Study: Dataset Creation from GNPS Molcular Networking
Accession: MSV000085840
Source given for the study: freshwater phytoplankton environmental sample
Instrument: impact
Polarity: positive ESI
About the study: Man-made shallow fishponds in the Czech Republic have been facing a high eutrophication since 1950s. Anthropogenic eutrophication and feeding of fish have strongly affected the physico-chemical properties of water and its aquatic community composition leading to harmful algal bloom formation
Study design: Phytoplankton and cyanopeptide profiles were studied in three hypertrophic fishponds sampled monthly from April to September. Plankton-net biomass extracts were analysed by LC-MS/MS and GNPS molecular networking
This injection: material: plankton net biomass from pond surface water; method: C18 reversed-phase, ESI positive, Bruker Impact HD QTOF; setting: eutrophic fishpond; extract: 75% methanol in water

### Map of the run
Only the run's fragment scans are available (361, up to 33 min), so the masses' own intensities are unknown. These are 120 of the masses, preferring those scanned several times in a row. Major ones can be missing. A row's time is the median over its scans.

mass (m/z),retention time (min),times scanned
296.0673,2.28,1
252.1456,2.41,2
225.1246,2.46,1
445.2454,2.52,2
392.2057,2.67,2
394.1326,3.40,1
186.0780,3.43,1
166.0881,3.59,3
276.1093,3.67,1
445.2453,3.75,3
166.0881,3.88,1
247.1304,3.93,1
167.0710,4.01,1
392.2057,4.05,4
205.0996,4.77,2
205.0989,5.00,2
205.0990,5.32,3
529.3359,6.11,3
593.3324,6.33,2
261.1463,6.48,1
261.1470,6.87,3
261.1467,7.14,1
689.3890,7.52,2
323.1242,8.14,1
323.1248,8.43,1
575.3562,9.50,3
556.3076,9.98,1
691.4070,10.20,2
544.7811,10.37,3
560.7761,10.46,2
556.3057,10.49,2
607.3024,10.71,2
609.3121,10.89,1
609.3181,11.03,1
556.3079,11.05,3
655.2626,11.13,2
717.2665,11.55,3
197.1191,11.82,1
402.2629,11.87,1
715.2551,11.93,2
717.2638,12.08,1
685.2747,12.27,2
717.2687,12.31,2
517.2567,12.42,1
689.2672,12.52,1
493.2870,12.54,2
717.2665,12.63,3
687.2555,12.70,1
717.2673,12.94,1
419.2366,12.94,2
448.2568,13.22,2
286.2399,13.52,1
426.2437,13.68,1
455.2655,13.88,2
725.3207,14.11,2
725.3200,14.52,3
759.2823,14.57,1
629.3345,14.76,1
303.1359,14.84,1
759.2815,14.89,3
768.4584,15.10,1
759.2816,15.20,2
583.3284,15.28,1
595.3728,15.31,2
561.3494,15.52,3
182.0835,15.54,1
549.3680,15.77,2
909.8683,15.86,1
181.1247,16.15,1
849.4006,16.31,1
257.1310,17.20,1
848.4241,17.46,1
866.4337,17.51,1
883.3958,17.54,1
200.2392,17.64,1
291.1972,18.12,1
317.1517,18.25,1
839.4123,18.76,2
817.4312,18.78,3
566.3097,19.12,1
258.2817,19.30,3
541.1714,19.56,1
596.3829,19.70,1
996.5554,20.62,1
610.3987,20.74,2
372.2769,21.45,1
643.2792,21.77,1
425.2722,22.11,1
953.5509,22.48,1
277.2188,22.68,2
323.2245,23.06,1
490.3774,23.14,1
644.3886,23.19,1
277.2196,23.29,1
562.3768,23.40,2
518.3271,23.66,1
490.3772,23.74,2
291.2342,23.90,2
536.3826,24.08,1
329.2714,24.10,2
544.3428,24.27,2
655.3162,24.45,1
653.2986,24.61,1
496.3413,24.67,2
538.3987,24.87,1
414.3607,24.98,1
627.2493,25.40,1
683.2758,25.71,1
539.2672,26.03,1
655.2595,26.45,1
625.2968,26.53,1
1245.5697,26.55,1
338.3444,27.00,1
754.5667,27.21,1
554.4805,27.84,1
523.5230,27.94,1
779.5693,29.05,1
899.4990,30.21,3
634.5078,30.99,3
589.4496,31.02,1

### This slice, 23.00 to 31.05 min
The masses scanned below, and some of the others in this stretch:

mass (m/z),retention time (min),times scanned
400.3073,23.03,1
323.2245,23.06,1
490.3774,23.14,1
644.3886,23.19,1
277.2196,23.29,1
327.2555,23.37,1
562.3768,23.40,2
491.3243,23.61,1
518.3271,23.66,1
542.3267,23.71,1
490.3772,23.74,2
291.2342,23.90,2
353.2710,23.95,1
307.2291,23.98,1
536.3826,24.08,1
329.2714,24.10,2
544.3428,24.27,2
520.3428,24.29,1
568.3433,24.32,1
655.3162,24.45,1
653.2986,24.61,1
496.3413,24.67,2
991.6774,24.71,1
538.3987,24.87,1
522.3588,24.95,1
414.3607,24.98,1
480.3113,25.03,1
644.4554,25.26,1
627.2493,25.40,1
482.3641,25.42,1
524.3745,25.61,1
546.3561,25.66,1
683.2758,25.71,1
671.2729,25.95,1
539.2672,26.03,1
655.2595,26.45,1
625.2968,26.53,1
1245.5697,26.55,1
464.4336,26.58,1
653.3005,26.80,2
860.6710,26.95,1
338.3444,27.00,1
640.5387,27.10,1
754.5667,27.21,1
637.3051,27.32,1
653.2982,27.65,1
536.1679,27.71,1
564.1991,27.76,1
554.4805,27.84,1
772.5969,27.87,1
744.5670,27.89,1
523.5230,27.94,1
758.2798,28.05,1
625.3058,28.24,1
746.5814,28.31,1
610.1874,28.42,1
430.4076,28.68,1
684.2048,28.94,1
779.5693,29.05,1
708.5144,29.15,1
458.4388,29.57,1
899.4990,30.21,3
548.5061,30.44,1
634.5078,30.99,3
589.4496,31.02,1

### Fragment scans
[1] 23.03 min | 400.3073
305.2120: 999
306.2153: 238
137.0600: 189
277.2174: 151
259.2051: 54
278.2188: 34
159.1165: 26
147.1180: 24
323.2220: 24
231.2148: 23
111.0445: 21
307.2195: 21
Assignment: Ranked ion formulas (unconfirmed): C22H42NO5+ 0.22.

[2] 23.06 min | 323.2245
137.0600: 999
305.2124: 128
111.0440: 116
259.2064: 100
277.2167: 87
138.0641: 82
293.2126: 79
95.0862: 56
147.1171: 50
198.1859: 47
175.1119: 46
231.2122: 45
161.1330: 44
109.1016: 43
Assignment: The ion is C19H31O4+.
Fragment ions:
305.2124 C19H29O3+
293.2126 C18H29O3+
277.2167 C18H29O2+
259.2064 C18H27O+
231.2122 C17H27+
175.1119 C12H15O+
161.1330 C12H17+
147.1171 C11H15+
137.0600 C8H9O2+
111.0440 C6H7O2+
109.1016 C8H13+
95.0862 C7H11+

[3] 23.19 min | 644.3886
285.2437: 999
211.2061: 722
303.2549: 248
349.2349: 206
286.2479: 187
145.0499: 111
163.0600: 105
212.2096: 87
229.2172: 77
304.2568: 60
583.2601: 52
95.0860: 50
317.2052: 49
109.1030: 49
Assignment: Ion formula probably C29H58NO14+.
Fragment ions:
303.2549 C17H35O4+
285.2437 C17H33O3+
229.2172 C14H29O2+
211.2061 C14H27O+
163.0600 C6H11O5+
145.0499 C6H9O4+
95.0860 C7H11+

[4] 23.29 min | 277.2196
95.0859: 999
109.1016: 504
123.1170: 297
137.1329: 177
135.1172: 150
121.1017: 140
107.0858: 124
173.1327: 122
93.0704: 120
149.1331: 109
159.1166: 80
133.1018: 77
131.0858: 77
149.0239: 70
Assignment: The ion is C18H29O2+.
Fragment ions:
173.1327 C13H17+
159.1166 C12H15+
149.1331 C11H17+
137.1329 C10H17+
135.1172 C10H15+
133.1018 C10H13+
131.0858 C10H11+
123.1170 C9H15+
121.1017 C9H13+
109.1016 C8H13+
107.0858 C8H11+
95.0859 C7H11+
93.0704 C7H9+

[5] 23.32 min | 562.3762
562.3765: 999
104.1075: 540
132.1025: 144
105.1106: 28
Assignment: Likely LDGCC 22:6, CCC=CCC=CCC=CCC=CCC=CCC=CCCC(=O)OCC(O)COC(OCC[N+](C)(C)C)C(=O)[O-] or a close isomer (C32H51NO7, [M+H]+).
Fragment ions:
562.3765 C32H52NO7+ (precursor)
132.1025 C6H14NO2+
104.1075 C5H14NO+

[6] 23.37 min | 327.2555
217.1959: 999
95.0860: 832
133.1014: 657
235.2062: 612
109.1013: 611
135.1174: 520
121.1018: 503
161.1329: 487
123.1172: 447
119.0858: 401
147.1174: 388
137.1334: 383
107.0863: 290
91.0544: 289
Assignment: Likely the lipid MG 16:2 (C19H34O4, [M+H]+).
Fragment ions:
235.2062 C16H27O+
217.1959 C16H25+
161.1329 C12H17+
147.1174 C11H15+
137.1334 C10H17+
135.1174 C10H15+
133.1014 C10H13+
123.1172 C9H15+
121.1018 C9H13+
119.0858 C9H11+
109.1013 C8H13+
107.0863 C8H11+
95.0860 C7H11+
91.0544 C7H7+

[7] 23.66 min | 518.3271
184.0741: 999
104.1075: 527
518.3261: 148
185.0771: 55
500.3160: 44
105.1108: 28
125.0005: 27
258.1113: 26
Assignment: Lipid: LPC 18:3 (C26H48NO7P, [M+H]+).
Fragment ions:
518.3261 C26H49NO7P+ (precursor)
500.3160 C26H47NO6P+
184.0741 C5H15NO4P+
104.1075 C5H14NO+

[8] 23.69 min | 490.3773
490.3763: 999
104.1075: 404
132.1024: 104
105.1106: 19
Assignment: [M+H]+ of C26H51NO7; a weak lead is LDGCC 16:0, CCCCCCCCCCCCCCCC(=O)OCC(O)COC(OCC[N+](C)(C)C)C(=O)[O-] or something close to it.
Fragment ions:
490.3763 C26H52NO7+ (precursor)
132.1024 C6H14NO2+
104.1075 C5H14NO+

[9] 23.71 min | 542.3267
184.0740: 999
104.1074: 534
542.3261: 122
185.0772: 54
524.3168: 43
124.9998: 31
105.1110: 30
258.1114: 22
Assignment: Level 3: LPC 20:5 | C28H48NO7P | [M+H]+. Double-bond position and branching are not determined.
Fragment ions:
542.3261 C28H49NO7P+ (precursor)
524.3168 C28H47NO6P+
184.0740 C5H15NO4P+
104.1074 C5H14NO+

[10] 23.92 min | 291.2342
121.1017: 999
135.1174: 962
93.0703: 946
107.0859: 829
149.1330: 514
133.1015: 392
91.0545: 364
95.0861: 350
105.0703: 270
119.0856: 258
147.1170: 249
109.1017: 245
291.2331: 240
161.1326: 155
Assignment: The ion is C19H31O2+. Likely class: Fatty Acyls.
Fragment ions:
291.2331 C19H31O2+ (precursor)
161.1326 C12H17+
149.1330 C11H17+
147.1170 C11H15+
135.1174 C10H15+
133.1015 C10H13+
121.1017 C9H13+
119.0856 C9H11+
109.1017 C8H13+
107.0859 C8H11+
105.0703 C8H9+
95.0861 C7H11+
93.0703 C7H9+
91.0545 C7H7+

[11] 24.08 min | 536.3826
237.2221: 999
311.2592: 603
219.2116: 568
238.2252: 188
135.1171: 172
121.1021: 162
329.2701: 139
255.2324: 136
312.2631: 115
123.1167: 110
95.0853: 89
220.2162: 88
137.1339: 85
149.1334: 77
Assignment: Small ions: 149.1334 C11H17+, 137.1339 C10H17+, 135.1171 C10H15+, 123.1167 C9H15+, 121.1021 C9H13+, 95.0853 C7H11+.

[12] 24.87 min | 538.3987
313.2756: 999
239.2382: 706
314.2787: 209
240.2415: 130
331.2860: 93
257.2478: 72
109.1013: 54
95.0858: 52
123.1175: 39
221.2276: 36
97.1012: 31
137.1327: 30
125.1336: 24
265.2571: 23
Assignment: Small ions: 109.1013 C8H13+, 95.0858 C7H11+.

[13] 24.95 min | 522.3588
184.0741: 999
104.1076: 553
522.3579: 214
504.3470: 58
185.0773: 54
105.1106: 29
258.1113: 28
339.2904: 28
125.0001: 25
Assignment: Level 3: LPC 18:1 | C26H52NO7P | [M+H]+.
Fragment ions:
522.3579 C26H53NO7P+ (precursor)
504.3470 C26H51NO6P+
184.0741 C5H15NO4P+
104.1076 C5H14NO+

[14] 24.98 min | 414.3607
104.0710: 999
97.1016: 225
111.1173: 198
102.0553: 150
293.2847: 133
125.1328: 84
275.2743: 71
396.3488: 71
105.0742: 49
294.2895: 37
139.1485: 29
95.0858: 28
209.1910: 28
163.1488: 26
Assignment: The ion is C24H48NO4+. Likely class: Carboxylic acids and derivatives.
Fragment ions:
396.3488 C24H46NO3+
293.2847 C20H37O+
125.1328 C9H17+
111.1173 C8H15+
104.0710 C4H10NO2+
102.0553 C4H8NO2+
97.1016 C7H13+

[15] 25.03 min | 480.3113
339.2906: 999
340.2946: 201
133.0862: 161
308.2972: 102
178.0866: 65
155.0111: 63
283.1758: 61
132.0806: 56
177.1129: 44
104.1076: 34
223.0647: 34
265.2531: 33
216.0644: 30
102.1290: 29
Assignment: LPE 18:1, C23H46NO7P, [M+H]+; lysophosphatidylethanolamine by its class-specific fragments.
Fragment ions:
339.2906 C21H39O3+
308.2972 C20H38NO+
178.0866 C10H12NO2+
177.1129 C8H17O4+
155.0111 C3H8O5P+
133.0862 C6H13O3+
132.0806 C9H10N+

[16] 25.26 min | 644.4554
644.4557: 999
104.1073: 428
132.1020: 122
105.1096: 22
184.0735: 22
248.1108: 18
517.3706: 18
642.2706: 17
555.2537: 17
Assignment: Likely CCC=CCC=CCC=CCC=CCC=CCC=CCC=CCCCCCC(=O)OCC(O)COC(OCC[N+](C)(C)C)C(=O)[O-] or a close isomer (C38H61NO7, [M+H]+).
Fragment ions:
644.4557 C38H62NO7+ (precursor)
517.3706 C35H49O3+
132.1020 C6H14NO2+
104.1073 C5H14NO+

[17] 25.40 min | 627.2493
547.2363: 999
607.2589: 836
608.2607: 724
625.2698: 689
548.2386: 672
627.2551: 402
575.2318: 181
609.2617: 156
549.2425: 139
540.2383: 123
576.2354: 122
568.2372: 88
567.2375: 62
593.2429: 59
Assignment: Ion formula probably C34H35N4O8+.

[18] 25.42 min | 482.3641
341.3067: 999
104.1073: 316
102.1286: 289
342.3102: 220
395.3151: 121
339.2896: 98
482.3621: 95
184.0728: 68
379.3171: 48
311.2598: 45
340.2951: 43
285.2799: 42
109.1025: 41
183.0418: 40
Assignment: Tentatively the lipid LPC O-16:0 (C24H52NO6P, [M+H]+). This scan alone may not settle the call.
Fragment ions:
482.3621 C24H53NO6P+ (precursor)
341.3067 C21H41O3+
339.2896 C21H39O3+
285.2799 C18H37O2+
184.0728 C5H15NO4P+
109.1025 C8H13+
104.1073 C5H14NO+
102.1286 C6H16N+

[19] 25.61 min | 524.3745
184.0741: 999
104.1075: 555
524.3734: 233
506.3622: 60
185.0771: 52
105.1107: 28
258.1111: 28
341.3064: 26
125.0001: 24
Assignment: Level 3: LPC 18:0 | C26H54NO7P | [M+H]+.
Fragment ions:
524.3734 C26H55NO7P+ (precursor)
506.3622 C26H53NO6P+
184.0741 C5H15NO4P+
104.1075 C5H14NO+

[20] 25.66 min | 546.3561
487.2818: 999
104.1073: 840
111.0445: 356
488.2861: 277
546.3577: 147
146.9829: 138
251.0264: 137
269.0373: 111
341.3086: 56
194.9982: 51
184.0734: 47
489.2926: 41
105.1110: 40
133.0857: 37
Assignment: Appears at about the same time as scan 19, and the two masses fit one molecule, C26H54NO7P, as [M+H]+ there and [M+Na]+ here. Tentative: LPC 18:0 (C26H54NO7P, [M+Na]+).
Fragment ions:
546.3577 C26H54NNaO7P+ (precursor)
487.2818 C23H45NaO7P+
146.9829 C2H5NaO4P+
104.1073 C5H14NO+

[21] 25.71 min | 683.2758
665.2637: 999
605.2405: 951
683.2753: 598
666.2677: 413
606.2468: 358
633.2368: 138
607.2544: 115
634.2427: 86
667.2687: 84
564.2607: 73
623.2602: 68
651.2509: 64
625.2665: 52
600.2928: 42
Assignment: Ranked ion formulas (unconfirmed): C34H40FN4O10+ 0.60; C37H39N4O9+ 0.10. If right, neutral C34H39FN4O10, [M+H]+. Assuming C34H40FN4O10+: assigned product ions: 665.2637 C34H38FN4O9+, 651.2509 C33H36FN4O9+, 634.2427 C33H36N3O10+, 633.2368 C33H34FN4O8+, 625.2665 C32H38FN4O8+, 623.2602 C33H39N2O10+. Losses from the precursor: H2O to 665.2637.

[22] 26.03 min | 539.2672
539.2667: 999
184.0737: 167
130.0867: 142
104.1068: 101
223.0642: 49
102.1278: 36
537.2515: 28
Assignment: Small ions: 104.1068 C5H14NO+, 102.1278 C6H16N+. Commonly read as 104.1068 (choline), though other structures fit.

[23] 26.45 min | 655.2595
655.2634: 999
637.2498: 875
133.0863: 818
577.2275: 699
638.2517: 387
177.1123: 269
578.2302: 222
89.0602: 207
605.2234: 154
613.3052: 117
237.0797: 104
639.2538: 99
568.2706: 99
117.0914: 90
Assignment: Small ions: 89.0602 C4H9O2+. Commonly read as 89.0602 (polyethylene glycol unit), though other structures fit.

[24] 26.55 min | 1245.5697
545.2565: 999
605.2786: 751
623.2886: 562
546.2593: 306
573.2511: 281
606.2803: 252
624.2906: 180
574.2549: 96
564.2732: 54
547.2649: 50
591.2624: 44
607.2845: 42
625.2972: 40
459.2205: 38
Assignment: Ion formula probably C72H77N8O12+. Much of the strong signal is not assigned to this ion.

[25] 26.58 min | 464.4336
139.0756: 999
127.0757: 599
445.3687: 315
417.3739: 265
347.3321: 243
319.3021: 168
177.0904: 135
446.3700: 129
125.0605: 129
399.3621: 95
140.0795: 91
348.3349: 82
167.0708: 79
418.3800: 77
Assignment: Small ions: 125.0605 C7H9O2+.

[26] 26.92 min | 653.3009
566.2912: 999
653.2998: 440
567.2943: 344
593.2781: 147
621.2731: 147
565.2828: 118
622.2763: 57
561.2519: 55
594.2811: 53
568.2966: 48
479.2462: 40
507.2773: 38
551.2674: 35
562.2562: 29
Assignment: C37H41N4O7+; most likely C37H40N4O7 as [M+H]+. No structure assigned. Likely class: Tetrapyrroles and derivatives.
Structure candidates for C37H40N4O7 [M+H]+, most likely first:
C=Cc1c(C)c2cc3nc(c4c5nc(cc6[nH]c(cc1[nH]2)c(C)c6CC)C(C)=C5C(=O)OC4(OC)C(=O)OC)C(CCC(=O)OC)C3C 0.15
C=Cc1c(C)c2cc3nc(c(C(=O)C(=O)OC)c4nc(cc5[nH]c(cc1[nH]2)c(C)c5CC)C(C)=C4C(=O)OC)C(CCC(=O)OC)C3C (in silico) 0.05
other 0.80
Fragment ions:
653.2998 C37H41N4O7+ (precursor)
621.2731 C36H37N4O6+
593.2781 C35H37N4O5+
565.2828 C34H37N4O4+
561.2519 C34H33N4O4+

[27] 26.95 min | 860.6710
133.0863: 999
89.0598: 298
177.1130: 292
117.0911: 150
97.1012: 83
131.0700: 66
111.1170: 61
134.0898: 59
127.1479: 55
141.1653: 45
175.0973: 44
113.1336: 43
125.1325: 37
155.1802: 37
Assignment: [M+NH4]+ of C44H90O14; a weak lead is CCCCCCCCCCCCCCCCCCOCCOCCOCCOCCOCCOCCOCCOCCOCCOCCOCCOCCOCCO or something close to it. Likely class: Organooxygen compounds.
Fragment ions:
177.1130 C8H17O4+
175.0973 C8H15O4+
141.1653 C10H21+
133.0863 C6H13O3+
131.0700 C6H11O3+
127.1479 C9H19+
117.0911 C6H13O2+
113.1336 C8H17+
111.1170 C8H15+
97.1012 C7H13+
89.0598 C4H9O2+

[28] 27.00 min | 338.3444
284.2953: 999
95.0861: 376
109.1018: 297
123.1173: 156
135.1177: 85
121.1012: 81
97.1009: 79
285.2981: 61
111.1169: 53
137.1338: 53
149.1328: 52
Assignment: C22H44NO+; most likely C22H43NO as [M+H]+. No structure assigned.
Fragment ions:
284.2953 C18H38NO+
149.1328 C11H17+
137.1338 C10H17+
135.1177 C10H15+
123.1173 C9H15+
121.1012 C9H13+
111.1169 C8H15+
109.1018 C8H13+
97.1009 C7H13+
95.0861 C7H11+

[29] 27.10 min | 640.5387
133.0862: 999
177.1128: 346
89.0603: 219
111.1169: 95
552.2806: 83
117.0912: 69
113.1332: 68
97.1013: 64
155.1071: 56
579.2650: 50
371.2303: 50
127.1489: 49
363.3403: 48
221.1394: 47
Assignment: [M+NH4]+ of C34H70O9; a weak lead is CCCCCCCCCCCCCCCCCCOCCOCCOCCOCCOCCOCCOCCOCCO or something close to it. Likely class: Organooxygen compounds.
Fragment ions:
371.2303 C16H35O9+
155.1071 C9H15O2+
127.1489 C9H19+
117.0912 C6H13O2+
113.1332 C8H17+
111.1169 C8H15+
97.1013 C7H13+

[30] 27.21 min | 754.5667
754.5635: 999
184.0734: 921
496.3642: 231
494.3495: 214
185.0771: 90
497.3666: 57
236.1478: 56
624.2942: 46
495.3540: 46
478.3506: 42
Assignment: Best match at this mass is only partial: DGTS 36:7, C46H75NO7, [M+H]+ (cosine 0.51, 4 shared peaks).

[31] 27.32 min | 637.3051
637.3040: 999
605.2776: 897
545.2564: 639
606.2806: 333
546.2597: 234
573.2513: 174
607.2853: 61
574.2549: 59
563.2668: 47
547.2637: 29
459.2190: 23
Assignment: C37H41N4O6+; most likely C37H40N4O6 as [M+H]+. No structure assigned. Likely class: Tetrapyrroles and derivatives.
Structure candidates for C37H40N4O6 [M+H]+, most likely first:
C=Cc1c(C)c2cc3[nH]c(cc4nc(c(CC(=O)OC)c5nc(cc1[nH]2)C(C)=C5C(=O)OC)C(CCC(=O)OC)C4C)c(C)c3C=C 0.33
C=Cc1cc2cc3[nH]c(cc4nc(cc5nc(cc1[nH]2)C(C)=C5CCC(=O)OC)C(CCC(=O)OC)=C4C)c(C)c3CCC(=O)OC 0.03
other 0.64
Fragment ions:
637.3040 C37H41N4O6+ (precursor)
605.2776 C36H37N4O5+
573.2513 C35H33N4O4+
563.2668 C34H35N4O4+
545.2564 C34H33N4O3+

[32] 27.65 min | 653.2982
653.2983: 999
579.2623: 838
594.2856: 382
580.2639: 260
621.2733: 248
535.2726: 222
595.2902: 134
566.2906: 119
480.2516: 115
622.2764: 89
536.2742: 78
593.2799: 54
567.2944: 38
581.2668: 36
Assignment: C37H41N4O7+; most likely C37H40N4O7 as [M+H]+. No structure assigned.
Structure candidates for C37H40N4O7 [M+H]+, most likely first:
C=Cc1c2[nH]c(c1C)C=C1N=C(C(=C(O)C(=O)OC)C3=NC(=CC4=NC(=C2)C(C)=C4CC)C(C)=C3C(=O)OC)C(CCC(=O)OC)C1C 0.13
other 0.87
Fragment ions:
653.2983 C37H41N4O7+ (precursor)
621.2733 C36H37N4O6+
593.2799 C35H37N4O5+
579.2623 C34H35N4O5+

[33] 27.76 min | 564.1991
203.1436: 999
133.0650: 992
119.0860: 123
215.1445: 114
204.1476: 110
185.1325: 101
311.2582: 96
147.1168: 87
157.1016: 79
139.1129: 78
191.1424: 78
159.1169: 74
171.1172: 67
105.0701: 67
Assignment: Small ions: 171.1172 C13H15+, 159.1169 C12H15+, 157.1016 C12H13+, 147.1168 C11H15+, 139.1129 C9H15O+, 119.0860 C9H11+, 105.0701 C8H9+.

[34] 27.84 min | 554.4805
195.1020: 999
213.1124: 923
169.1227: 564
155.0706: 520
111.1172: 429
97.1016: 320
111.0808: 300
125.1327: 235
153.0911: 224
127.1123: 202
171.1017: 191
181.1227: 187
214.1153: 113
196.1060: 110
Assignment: Ranked ion formulas (unconfirmed): C33H64NO5+ 0.67. If right, neutral C33H60O5, [M+NH4]+. Assuming C33H64NO5+: peaks explained: 213.1124 C11H17O4+, 195.1020 C11H15O3+, 181.1227 C11H17O2+, 171.1017 C9H15O3+, 169.1227 C10H17O2+, 155.0706 C8H11O3+, 153.0911 C9H13O2+, 127.1123 C8H15O+, 125.1327 C9H17+, 111.1172 C8H15+, 111.0808 C7H11O+, 97.1016 C7H13+.

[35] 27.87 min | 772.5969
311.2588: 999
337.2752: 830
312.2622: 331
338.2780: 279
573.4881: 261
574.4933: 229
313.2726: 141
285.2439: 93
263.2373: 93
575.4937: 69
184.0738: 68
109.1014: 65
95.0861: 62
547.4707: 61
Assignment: Small ions: 109.1014 C8H13+, 95.0861 C7H11+.

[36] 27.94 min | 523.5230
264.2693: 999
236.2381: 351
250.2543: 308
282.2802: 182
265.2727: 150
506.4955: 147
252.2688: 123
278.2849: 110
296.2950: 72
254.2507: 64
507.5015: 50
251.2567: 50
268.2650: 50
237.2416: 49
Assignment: Ion formula probably C33H67N2O2+.
Fragment ions:
506.4955 C33H64NO2+
296.2950 C19H38NO+
282.2802 C18H36NO+
278.2849 C19H36N+
268.2650 C17H34NO+
264.2693 C18H34N+
252.2688 C17H34N+
250.2543 C17H32N+
236.2381 C16H30N+

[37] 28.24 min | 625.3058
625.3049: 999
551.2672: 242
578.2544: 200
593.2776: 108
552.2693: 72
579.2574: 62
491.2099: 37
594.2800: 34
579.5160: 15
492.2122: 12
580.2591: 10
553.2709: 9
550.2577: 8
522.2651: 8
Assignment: Ranked ion formulas (unconfirmed): C35H45O10+ 0.31. Losses from the precursor: CH4O to 593.2776.

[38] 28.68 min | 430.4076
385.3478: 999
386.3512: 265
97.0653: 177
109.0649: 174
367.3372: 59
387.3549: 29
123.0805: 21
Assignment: The ion is C29H52NO+.
Fragment ions:
385.3478 C27H45O+
367.3372 C27H43+
109.0649 C7H9O+
97.0653 C6H9O+

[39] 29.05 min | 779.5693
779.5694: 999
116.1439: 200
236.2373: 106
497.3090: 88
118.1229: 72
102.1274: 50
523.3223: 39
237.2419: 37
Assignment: Small ions: 118.1229 C6H16NO+, 116.1439 C7H18N+, 102.1274 C6H16N+.

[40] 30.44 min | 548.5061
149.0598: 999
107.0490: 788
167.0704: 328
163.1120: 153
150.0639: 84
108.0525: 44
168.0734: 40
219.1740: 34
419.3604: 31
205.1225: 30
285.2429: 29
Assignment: Likely Irganox 1076, CCCCCCCCCCCCCCCCCCOC(=O)CCc1cc(C(C)(C)C)c(O)c(C(C)(C)C)c1 or a close isomer (C35H62O3, [M+NH4]+). Likely class: Fatty Acyls.
Fragment ions:
167.0704 C9H11O3+
163.1120 C11H15O+
149.0598 C9H9O2+
107.0490 C7H7O+

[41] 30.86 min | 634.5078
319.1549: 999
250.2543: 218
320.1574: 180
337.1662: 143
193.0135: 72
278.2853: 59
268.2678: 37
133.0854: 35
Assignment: The ion is C38H68NO6+.
Fragment ions:
337.1662 C18H25O6+
319.1549 C18H23O5+
278.2853 C19H36N+
250.2543 C17H32N+
193.0135 C9H5O5+

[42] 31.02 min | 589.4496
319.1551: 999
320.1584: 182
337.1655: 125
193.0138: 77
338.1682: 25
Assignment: C36H61O6+; most likely C36H60O6 as [M+H]+. No structure assigned. Likely class: Benzene and substituted derivatives.
Structure candidates for C36H60O6 [M+H]+, most likely first:
trinonyl benzene-1,2,4-tricarboxylate, CCCCCCCCCOC(=O)c1ccc(C(=O)OCCCCCCCCC)c(C(=O)OCCCCCCCCC)c1 0.22
tris(7-methyloctyl) benzene-1,2,4-tricarboxylate, CC(C)CCCCCCOC(=O)c1ccc(C(=O)OCCCCCCC(C)C)c(C(=O)OCCCCCCC(C)C)c1 0.17
trinonyl benzene-1,2,3-tricarboxylate, CCCCCCCCCOC(=O)c1cccc(C(=O)OCCCCCCCCC)c1C(=O)OCCCCCCCCC 0.03
other 0.58
Fragment ions:
337.1655 C18H25O6+
319.1551 C18H23O5+
193.0138 C9H5O5+

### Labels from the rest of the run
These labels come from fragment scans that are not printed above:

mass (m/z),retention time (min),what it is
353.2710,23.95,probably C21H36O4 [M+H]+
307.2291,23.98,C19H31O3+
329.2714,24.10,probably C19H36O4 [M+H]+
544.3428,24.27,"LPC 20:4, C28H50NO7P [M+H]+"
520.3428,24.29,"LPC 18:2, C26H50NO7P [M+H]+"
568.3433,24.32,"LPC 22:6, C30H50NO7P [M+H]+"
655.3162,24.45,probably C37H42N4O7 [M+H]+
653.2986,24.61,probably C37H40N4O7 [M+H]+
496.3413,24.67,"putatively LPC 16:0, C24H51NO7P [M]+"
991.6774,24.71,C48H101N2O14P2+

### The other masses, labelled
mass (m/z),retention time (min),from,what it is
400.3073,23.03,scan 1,unknown
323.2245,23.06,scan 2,C19H31O4+
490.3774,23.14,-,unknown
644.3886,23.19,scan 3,tentatively C29H58NO14+
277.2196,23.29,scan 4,C18H29O2+
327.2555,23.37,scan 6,"likely MG 16:2, C19H34O4 [M+H]+"
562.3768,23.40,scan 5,"likely LDGCC 22:6 or an isomer, C32H51NO7 [M+H]+"
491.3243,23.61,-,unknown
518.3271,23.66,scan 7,"LPC 18:3, C26H48NO7P [M+H]+"
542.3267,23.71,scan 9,"LPC 20:5, C28H48NO7P [M+H]+"
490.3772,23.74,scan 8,"tentatively LDGCC 16:0 or an isomer, C26H51NO7 [M+H]+"
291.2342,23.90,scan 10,C19H31O2+
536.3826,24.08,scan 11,unknown
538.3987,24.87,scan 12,unknown
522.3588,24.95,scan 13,"LPC 18:1, C26H52NO7P [M+H]+"
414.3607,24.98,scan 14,C24H48NO4+
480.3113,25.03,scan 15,"LPE 18:1, C23H46NO7P [M+H]+"
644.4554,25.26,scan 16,"likely CCC=CCC=CCC=CCC=CCC=CCC=CCC=CCCCCCC(=O)OCC(O)COC(OCC[N+](C)(C)C)C(=O)[O-] or an isomer, C38H61NO7 [M+H]+"
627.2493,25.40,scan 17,tentatively C34H35N4O8+
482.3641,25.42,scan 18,"tentatively LPC O-16:0, C24H52NO6P [M+H]+"
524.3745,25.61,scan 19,"LPC 18:0, C26H54NO7P [M+H]+"
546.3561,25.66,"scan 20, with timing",probably [M+Na]+ of the molecule that gives 524.3745 (LPC 18:0)
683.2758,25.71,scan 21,unknown
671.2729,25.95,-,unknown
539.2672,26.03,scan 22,unknown
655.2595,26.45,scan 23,unknown
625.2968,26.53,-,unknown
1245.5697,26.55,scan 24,tentatively C72H77N8O12+ (the spectrum may be mixed)
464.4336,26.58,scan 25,unknown
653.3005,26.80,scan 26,probably C37H40N4O7 [M+H]+
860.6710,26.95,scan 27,"tentatively CCCCCCCCCCCCCCCCCCOCCOCCOCCOCCOCCOCCOCCOCCOCCOCCOCCOCCOCCO or an isomer, C44H90O14 [M+NH4]+, usually a lab contaminant"
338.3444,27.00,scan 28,probably C22H43NO [M+H]+
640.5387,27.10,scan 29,"tentatively CCCCCCCCCCCCCCCCCCOCCOCCOCCOCCOCCOCCOCCOCCO or an isomer, C34H70O9 [M+NH4]+, usually a lab contaminant"
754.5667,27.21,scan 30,unknown
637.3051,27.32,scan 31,probably C37H40N4O6 [M+H]+
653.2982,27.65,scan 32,probably C37H40N4O7 [M+H]+
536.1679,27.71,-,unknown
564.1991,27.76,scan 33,unknown
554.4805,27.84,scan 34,unknown
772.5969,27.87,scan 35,unknown
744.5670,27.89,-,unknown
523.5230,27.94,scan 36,tentatively C33H67N2O2+
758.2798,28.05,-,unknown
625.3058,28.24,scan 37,unknown
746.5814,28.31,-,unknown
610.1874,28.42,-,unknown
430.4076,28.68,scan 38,C29H52NO+
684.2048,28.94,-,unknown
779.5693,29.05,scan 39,unknown
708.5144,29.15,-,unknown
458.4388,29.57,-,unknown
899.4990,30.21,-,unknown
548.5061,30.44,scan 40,"likely Irganox 1076 or an isomer, C35H62O3 [M+NH4]+, usually a lab contaminant"
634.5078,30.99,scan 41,C38H68NO6+
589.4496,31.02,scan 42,probably C36H60O6 [M+H]+

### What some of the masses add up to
- At 25.61 min, 2 masses probably come from one molecule, LPC 18:0 (C26H54NO7P): 524.3745 [M+H]+ and 546.3561 [M+Na]+.